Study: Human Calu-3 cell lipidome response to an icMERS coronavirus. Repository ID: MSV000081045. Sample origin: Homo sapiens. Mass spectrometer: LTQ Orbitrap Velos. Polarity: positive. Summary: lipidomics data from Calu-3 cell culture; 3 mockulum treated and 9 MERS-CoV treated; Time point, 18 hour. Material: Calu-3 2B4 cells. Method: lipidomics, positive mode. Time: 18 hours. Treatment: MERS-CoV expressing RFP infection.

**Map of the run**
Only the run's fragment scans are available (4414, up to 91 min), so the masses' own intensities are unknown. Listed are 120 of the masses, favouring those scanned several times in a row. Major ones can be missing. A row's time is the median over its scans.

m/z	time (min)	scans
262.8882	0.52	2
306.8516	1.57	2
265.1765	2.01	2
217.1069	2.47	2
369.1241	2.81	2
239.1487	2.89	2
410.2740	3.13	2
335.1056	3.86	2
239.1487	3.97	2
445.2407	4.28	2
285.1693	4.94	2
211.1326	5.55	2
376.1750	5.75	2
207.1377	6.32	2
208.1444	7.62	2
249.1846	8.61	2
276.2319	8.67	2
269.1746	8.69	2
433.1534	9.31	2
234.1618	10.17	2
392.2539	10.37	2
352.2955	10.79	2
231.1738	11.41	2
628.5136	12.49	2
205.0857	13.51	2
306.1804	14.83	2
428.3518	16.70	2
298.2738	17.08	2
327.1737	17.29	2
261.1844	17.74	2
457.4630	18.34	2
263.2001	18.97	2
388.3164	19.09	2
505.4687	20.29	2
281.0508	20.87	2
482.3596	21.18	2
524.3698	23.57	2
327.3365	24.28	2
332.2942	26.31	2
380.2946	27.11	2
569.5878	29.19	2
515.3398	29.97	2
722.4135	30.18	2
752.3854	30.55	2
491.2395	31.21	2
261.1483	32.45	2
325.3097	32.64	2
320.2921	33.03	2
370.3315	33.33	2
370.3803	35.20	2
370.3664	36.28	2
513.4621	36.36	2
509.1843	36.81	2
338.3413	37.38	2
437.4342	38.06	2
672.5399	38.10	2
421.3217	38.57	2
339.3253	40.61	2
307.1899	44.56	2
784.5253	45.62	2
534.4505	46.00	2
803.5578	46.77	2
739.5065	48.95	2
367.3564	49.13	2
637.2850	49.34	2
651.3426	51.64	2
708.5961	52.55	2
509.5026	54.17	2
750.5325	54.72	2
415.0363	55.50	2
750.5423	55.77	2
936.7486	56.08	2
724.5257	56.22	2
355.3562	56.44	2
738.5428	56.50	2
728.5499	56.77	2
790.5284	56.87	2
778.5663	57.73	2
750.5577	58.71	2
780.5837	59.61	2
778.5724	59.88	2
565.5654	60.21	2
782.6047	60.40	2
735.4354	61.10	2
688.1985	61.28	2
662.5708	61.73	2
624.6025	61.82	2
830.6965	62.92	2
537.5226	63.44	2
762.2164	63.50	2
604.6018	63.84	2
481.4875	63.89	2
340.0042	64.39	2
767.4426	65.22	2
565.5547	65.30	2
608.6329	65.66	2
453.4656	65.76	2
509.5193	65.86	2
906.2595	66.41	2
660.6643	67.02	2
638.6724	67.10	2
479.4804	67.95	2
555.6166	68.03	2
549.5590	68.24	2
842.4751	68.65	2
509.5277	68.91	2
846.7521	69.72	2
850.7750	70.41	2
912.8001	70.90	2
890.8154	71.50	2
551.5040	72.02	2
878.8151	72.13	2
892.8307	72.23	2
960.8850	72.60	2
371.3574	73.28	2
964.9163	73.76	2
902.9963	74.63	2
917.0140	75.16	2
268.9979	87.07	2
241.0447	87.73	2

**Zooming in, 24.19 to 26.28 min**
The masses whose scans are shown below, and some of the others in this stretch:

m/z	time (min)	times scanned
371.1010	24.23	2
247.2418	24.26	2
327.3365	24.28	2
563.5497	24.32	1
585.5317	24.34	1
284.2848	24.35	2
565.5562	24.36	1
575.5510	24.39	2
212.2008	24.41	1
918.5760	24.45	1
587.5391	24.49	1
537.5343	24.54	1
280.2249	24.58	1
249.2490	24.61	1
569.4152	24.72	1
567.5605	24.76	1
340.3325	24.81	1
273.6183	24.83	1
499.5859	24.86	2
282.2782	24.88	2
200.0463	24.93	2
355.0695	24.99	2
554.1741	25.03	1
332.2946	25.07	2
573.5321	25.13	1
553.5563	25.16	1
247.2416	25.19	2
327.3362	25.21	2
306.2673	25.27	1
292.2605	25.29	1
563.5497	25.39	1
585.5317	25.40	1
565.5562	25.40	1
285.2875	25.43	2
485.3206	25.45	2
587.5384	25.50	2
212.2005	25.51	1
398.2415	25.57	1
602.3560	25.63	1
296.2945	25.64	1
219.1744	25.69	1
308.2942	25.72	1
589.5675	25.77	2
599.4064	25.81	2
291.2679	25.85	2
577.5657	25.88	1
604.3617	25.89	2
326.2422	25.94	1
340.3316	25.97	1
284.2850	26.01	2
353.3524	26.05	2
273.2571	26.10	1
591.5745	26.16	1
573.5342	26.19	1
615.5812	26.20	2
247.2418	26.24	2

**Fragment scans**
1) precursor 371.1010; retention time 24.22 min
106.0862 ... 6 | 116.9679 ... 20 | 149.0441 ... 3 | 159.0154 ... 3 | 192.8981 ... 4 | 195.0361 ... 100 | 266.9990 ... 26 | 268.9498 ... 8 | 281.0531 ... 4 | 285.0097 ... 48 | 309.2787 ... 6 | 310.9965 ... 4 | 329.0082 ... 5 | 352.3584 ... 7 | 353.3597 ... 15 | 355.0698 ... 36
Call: Reads as siloxane background ion.

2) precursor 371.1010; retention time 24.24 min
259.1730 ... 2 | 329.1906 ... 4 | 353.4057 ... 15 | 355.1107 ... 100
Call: Reads as siloxane background ion. This scan alone may not settle the call.

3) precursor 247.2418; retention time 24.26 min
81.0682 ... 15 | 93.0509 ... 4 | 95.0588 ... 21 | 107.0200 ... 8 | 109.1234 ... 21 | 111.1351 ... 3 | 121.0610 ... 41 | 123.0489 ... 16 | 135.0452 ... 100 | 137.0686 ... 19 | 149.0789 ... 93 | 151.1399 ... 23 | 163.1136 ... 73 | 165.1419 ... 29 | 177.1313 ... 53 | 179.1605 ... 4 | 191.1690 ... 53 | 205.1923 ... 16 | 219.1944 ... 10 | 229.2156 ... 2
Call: Ion formula C18H31+; adduct and structure open. This scan alone may not settle the call. Some main peaks are unassigned, so the spectrum may be mixed.

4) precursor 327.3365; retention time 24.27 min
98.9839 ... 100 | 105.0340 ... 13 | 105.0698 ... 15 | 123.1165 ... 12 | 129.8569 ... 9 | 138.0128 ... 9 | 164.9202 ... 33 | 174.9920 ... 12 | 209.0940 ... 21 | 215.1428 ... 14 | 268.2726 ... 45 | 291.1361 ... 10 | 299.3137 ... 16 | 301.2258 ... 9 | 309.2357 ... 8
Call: Best ion formula, uncertain: C20H43N2O+. This ion alone may not settle the call.

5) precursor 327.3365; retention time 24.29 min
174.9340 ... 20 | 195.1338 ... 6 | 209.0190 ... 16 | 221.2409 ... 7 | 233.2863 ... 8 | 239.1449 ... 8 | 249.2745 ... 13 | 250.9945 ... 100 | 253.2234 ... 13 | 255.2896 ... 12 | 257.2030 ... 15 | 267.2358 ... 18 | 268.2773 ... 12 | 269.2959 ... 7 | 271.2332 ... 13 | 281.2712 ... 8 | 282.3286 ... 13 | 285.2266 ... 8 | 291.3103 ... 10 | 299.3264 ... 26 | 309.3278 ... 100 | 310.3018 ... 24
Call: Best ion formula, uncertain: C20H43N2O+.

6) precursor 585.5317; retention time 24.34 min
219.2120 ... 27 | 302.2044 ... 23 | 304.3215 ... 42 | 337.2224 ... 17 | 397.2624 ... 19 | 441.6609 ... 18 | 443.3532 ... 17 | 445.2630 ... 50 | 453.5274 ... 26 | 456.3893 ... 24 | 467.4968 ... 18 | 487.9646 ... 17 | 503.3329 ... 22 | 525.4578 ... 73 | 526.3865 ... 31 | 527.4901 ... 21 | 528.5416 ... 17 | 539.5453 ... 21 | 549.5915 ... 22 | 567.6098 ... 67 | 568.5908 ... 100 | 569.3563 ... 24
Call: Ion formula C36H70N2NaO2+; adduct and structure open. This ion alone may not settle the call. Some main peaks are unassigned, so the spectrum may be mixed.

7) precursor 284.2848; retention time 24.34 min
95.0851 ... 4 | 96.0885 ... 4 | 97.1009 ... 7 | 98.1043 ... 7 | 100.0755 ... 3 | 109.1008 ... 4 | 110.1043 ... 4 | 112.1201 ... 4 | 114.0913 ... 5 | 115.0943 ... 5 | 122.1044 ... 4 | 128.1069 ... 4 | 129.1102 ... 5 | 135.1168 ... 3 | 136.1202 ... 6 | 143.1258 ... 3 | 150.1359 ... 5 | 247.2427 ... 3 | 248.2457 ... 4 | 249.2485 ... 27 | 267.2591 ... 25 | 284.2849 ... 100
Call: Mass differences fit NH3 to 267.2591, H2O + NH3 to 249.2485. No confident formula. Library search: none.

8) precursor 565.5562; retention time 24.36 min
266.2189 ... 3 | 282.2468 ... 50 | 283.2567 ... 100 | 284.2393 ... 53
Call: Best ion formula, uncertain: C36H71N2O2+. The selected precursor is its M+2 isotope peak.

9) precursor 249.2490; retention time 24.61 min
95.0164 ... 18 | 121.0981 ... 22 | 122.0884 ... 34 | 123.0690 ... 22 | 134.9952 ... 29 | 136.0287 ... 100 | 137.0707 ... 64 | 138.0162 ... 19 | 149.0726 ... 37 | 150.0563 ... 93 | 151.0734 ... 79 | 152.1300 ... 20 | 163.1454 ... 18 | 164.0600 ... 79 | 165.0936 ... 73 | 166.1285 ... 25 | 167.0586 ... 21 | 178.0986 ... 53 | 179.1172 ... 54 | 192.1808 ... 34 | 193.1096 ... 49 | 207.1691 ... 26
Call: No confident formula. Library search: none.

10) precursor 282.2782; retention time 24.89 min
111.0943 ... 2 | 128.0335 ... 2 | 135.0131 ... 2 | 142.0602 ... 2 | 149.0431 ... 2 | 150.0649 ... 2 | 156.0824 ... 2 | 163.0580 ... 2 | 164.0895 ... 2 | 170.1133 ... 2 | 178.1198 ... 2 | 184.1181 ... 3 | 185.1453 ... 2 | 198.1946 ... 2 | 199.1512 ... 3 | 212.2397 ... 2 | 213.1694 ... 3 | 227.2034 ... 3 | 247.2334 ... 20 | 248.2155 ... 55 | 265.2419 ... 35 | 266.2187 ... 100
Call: Best ion formula, uncertain: C18H36NO+. Some main peaks are unassigned, so the spectrum may be mixed.

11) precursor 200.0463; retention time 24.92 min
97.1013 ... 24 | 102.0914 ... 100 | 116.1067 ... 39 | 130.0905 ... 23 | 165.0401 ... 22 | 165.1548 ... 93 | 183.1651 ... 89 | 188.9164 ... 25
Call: No confident formula. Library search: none.

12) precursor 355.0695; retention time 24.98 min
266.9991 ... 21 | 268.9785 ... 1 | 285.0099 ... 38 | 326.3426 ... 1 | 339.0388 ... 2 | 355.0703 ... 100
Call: Reads as siloxane background ion.

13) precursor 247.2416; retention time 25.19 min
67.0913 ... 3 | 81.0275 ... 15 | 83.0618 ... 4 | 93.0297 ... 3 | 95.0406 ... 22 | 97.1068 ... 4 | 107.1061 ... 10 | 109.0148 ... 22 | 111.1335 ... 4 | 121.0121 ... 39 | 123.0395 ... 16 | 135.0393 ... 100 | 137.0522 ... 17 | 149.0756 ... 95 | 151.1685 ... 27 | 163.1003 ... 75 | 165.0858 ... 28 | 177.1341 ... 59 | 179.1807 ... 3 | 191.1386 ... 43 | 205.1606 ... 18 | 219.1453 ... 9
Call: Ion formula C18H31+; adduct and structure open. This scan alone may not settle the call. Some main peaks are unassigned, so the spectrum may be mixed.

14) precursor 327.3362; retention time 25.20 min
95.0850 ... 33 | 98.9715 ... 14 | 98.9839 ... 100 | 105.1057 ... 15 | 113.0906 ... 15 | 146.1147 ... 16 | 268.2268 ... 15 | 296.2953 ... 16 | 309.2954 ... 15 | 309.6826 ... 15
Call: Ion formula C20H43N2O+; adduct and structure open. This scan alone may not settle the call.

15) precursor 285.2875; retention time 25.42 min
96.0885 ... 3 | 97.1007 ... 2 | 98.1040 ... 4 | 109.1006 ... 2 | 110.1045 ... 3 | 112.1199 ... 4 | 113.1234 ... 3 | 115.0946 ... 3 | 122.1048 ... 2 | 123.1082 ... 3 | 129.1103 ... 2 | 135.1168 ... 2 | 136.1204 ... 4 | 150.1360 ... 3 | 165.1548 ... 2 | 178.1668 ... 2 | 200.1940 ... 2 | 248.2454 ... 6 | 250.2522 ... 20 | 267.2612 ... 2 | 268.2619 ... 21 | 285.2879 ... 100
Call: Mass differences fit NH3 to 268.2619. No confident formula. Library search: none.

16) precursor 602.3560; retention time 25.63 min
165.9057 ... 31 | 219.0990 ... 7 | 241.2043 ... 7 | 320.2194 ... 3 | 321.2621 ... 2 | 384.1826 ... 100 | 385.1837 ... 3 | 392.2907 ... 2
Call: Ion formula C34H49N3NaO5+; adduct and structure open. This scan alone may not settle the call.

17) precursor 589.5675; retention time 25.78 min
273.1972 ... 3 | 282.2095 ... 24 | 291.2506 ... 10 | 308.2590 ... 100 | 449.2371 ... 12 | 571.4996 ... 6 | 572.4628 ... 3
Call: [M+H]+ of C38H72N2O2; probably Ethylene dioleamide, CCCCCCCCC=CCCCCCCCC(=O)NCCNC(=O)CCCCCCCC=CCCCCCCCC or a near isomer. This scan alone may not settle the call.
Structure candidates for C38H72N2O2 [M+H]+, most likely first: 32% Ethylene dioleamide, CCCCCCCCC=CCCCCCCCC(=O)NCCNC(=O)CCCCCCCC=CCCCCCCCC | 68% none of these
Peak assignments: 308.2590: C19H34NO2+

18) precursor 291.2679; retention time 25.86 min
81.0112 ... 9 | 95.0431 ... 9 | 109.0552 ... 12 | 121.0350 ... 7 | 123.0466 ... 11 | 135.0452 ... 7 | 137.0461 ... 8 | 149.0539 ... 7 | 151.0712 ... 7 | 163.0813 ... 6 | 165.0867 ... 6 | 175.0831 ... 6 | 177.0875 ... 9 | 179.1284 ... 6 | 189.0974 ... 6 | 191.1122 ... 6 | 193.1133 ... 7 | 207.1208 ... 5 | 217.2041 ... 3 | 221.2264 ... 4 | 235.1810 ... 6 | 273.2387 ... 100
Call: Best ion formula, uncertain: C20H35O+. This scan alone may not settle the call. Some main peaks are unassigned, so the spectrum may be mixed.

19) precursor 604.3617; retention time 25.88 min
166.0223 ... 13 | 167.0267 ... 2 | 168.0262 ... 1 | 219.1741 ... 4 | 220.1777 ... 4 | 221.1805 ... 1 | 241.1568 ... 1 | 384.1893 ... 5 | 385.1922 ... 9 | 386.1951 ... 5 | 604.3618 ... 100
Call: Best ion formula, uncertain: C34H49N3NaO5+. The selected precursor is its M+2 isotope peak.

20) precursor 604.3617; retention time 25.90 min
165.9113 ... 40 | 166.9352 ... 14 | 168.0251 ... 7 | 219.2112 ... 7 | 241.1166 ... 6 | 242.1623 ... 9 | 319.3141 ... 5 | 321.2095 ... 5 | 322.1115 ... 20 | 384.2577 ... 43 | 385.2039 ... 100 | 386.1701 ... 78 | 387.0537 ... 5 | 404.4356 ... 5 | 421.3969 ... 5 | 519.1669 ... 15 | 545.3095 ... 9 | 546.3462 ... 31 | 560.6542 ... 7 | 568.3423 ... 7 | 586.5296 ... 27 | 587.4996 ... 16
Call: Best ion formula, uncertain: C34H49N3NaO5+. The selected precursor is its M+2 isotope peak.

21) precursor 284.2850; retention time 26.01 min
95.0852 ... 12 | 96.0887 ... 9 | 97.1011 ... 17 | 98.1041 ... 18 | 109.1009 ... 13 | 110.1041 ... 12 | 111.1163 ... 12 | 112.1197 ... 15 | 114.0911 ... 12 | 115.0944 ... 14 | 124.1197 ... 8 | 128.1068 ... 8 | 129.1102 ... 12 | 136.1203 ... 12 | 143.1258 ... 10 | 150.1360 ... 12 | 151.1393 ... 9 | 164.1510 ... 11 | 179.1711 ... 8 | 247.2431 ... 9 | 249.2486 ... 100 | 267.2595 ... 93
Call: Mass differences fit NH3 to 267.2595, H2O + NH3 to 249.2486. No confident formula. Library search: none.

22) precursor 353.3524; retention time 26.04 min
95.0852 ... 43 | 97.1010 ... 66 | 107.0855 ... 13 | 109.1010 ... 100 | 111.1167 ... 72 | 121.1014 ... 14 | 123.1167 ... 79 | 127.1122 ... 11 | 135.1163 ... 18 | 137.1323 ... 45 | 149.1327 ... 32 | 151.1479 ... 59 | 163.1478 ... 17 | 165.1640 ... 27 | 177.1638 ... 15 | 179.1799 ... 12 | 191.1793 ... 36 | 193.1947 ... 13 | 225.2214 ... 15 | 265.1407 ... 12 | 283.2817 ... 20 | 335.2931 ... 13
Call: Best ion formula, uncertain: C22H45N2O+. This scan alone may not settle the call.
Peak assignments: 225.2214: C15H29O+ | 193.1947: C14H25+ | 191.1793: C14H23+ | 179.1799: C13H23+ | 177.1638: C13H21+ | 165.1640: C12H21+ | 163.1478: C12H19+ | 151.1479: C11H19+ | 149.1327: C11H17+ | 137.1323: C10H17+ | 135.1163: C10H15+ | 127.1122: C8H15O+ | 123.1167: C9H15+ | 121.1014: C9H13+ | 111.1167: C8H15+ | 109.1010: C8H13+ | 107.0855: C8H11+ | 97.1010: C7H13+ | 95.0852: C7H11+

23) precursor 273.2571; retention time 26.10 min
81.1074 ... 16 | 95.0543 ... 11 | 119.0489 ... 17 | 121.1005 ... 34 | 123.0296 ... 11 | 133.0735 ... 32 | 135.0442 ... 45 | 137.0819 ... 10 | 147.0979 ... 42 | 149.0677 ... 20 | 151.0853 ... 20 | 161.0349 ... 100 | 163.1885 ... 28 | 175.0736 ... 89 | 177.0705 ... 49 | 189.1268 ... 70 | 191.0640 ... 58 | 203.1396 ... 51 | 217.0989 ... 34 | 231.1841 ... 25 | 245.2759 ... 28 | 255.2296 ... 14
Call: Ion formula C20H33+; adduct and structure open. This scan alone may not settle the call. Some main peaks are unassigned, so the spectrum may be mixed.

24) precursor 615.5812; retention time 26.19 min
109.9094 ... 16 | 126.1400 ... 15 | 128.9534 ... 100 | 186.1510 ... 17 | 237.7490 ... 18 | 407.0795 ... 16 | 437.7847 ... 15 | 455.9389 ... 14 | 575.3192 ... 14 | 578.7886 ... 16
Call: Reads as inorganic or metal-containing ion.

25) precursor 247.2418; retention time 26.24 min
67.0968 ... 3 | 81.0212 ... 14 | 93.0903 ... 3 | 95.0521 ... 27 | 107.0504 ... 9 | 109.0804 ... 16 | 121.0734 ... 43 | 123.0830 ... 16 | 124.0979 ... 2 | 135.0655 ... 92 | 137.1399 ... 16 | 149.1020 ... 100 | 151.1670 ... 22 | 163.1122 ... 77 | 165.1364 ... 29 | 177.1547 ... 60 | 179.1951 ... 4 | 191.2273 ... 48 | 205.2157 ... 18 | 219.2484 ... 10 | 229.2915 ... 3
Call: Ion formula C18H31+; adduct and structure open. This scan alone may not settle the call. Some main peaks are unassigned, so the spectrum may be mixed.

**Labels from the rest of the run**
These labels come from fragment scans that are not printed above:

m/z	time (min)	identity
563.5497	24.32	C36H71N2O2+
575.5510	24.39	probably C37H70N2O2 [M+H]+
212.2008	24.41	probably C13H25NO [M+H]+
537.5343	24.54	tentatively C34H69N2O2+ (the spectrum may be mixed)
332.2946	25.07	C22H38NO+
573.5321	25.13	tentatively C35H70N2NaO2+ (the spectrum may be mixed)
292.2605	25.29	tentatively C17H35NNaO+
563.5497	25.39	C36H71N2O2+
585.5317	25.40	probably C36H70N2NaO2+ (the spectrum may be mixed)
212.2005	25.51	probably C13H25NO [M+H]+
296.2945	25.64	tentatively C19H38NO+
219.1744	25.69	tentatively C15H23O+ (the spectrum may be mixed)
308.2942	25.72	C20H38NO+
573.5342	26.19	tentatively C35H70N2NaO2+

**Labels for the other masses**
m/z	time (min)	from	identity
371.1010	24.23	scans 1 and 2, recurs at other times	probably a siloxane background ion (perhaps background, or a peak's tail)
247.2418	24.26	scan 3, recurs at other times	probably C18H31+ (the spectrum may be mixed) (perhaps background, or a peak's tail)
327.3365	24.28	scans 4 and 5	tentatively C20H43N2O+
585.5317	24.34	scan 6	probably C36H70N2NaO2+ (the spectrum may be mixed)
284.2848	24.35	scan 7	unlabelled
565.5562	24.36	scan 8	perhaps an isotope peak of C36H71N2O2+
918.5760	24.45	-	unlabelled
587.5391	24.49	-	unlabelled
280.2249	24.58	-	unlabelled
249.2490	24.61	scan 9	unlabelled
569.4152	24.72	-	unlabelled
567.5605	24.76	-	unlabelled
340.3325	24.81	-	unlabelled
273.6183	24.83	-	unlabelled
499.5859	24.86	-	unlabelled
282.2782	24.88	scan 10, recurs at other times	tentatively C18H36NO+ (the spectrum may be mixed) (perhaps background, or a peak's tail)
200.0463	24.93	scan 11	unlabelled
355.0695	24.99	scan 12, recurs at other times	probably a siloxane background ion (perhaps background, or a peak's tail)
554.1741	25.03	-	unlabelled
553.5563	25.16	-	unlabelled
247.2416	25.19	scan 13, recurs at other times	probably C18H31+ (the spectrum may be mixed) (perhaps background, or a peak's tail)
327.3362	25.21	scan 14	probably C20H43N2O+
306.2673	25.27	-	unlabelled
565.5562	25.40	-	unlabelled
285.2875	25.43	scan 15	unlabelled
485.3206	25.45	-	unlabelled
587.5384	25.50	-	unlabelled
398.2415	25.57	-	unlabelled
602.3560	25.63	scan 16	probably C34H49N3NaO5+
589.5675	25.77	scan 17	likely Ethylene dioleamide or an isomer, C38H72N2O2 [M+H]+, usually a lab contaminant
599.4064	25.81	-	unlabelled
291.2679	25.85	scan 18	tentatively C20H35O+ (the spectrum may be mixed)
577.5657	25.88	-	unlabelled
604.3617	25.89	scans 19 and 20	perhaps an isotope peak of C34H49N3NaO5+
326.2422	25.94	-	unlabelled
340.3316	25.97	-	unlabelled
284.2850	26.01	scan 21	unlabelled
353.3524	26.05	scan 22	tentatively C22H45N2O+
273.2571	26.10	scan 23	probably C20H33+ (the spectrum may be mixed)
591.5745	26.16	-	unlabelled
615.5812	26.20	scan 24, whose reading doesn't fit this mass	unlabelled
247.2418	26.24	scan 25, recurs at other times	probably C18H31+ (the spectrum may be mixed) (perhaps background, or a peak's tail)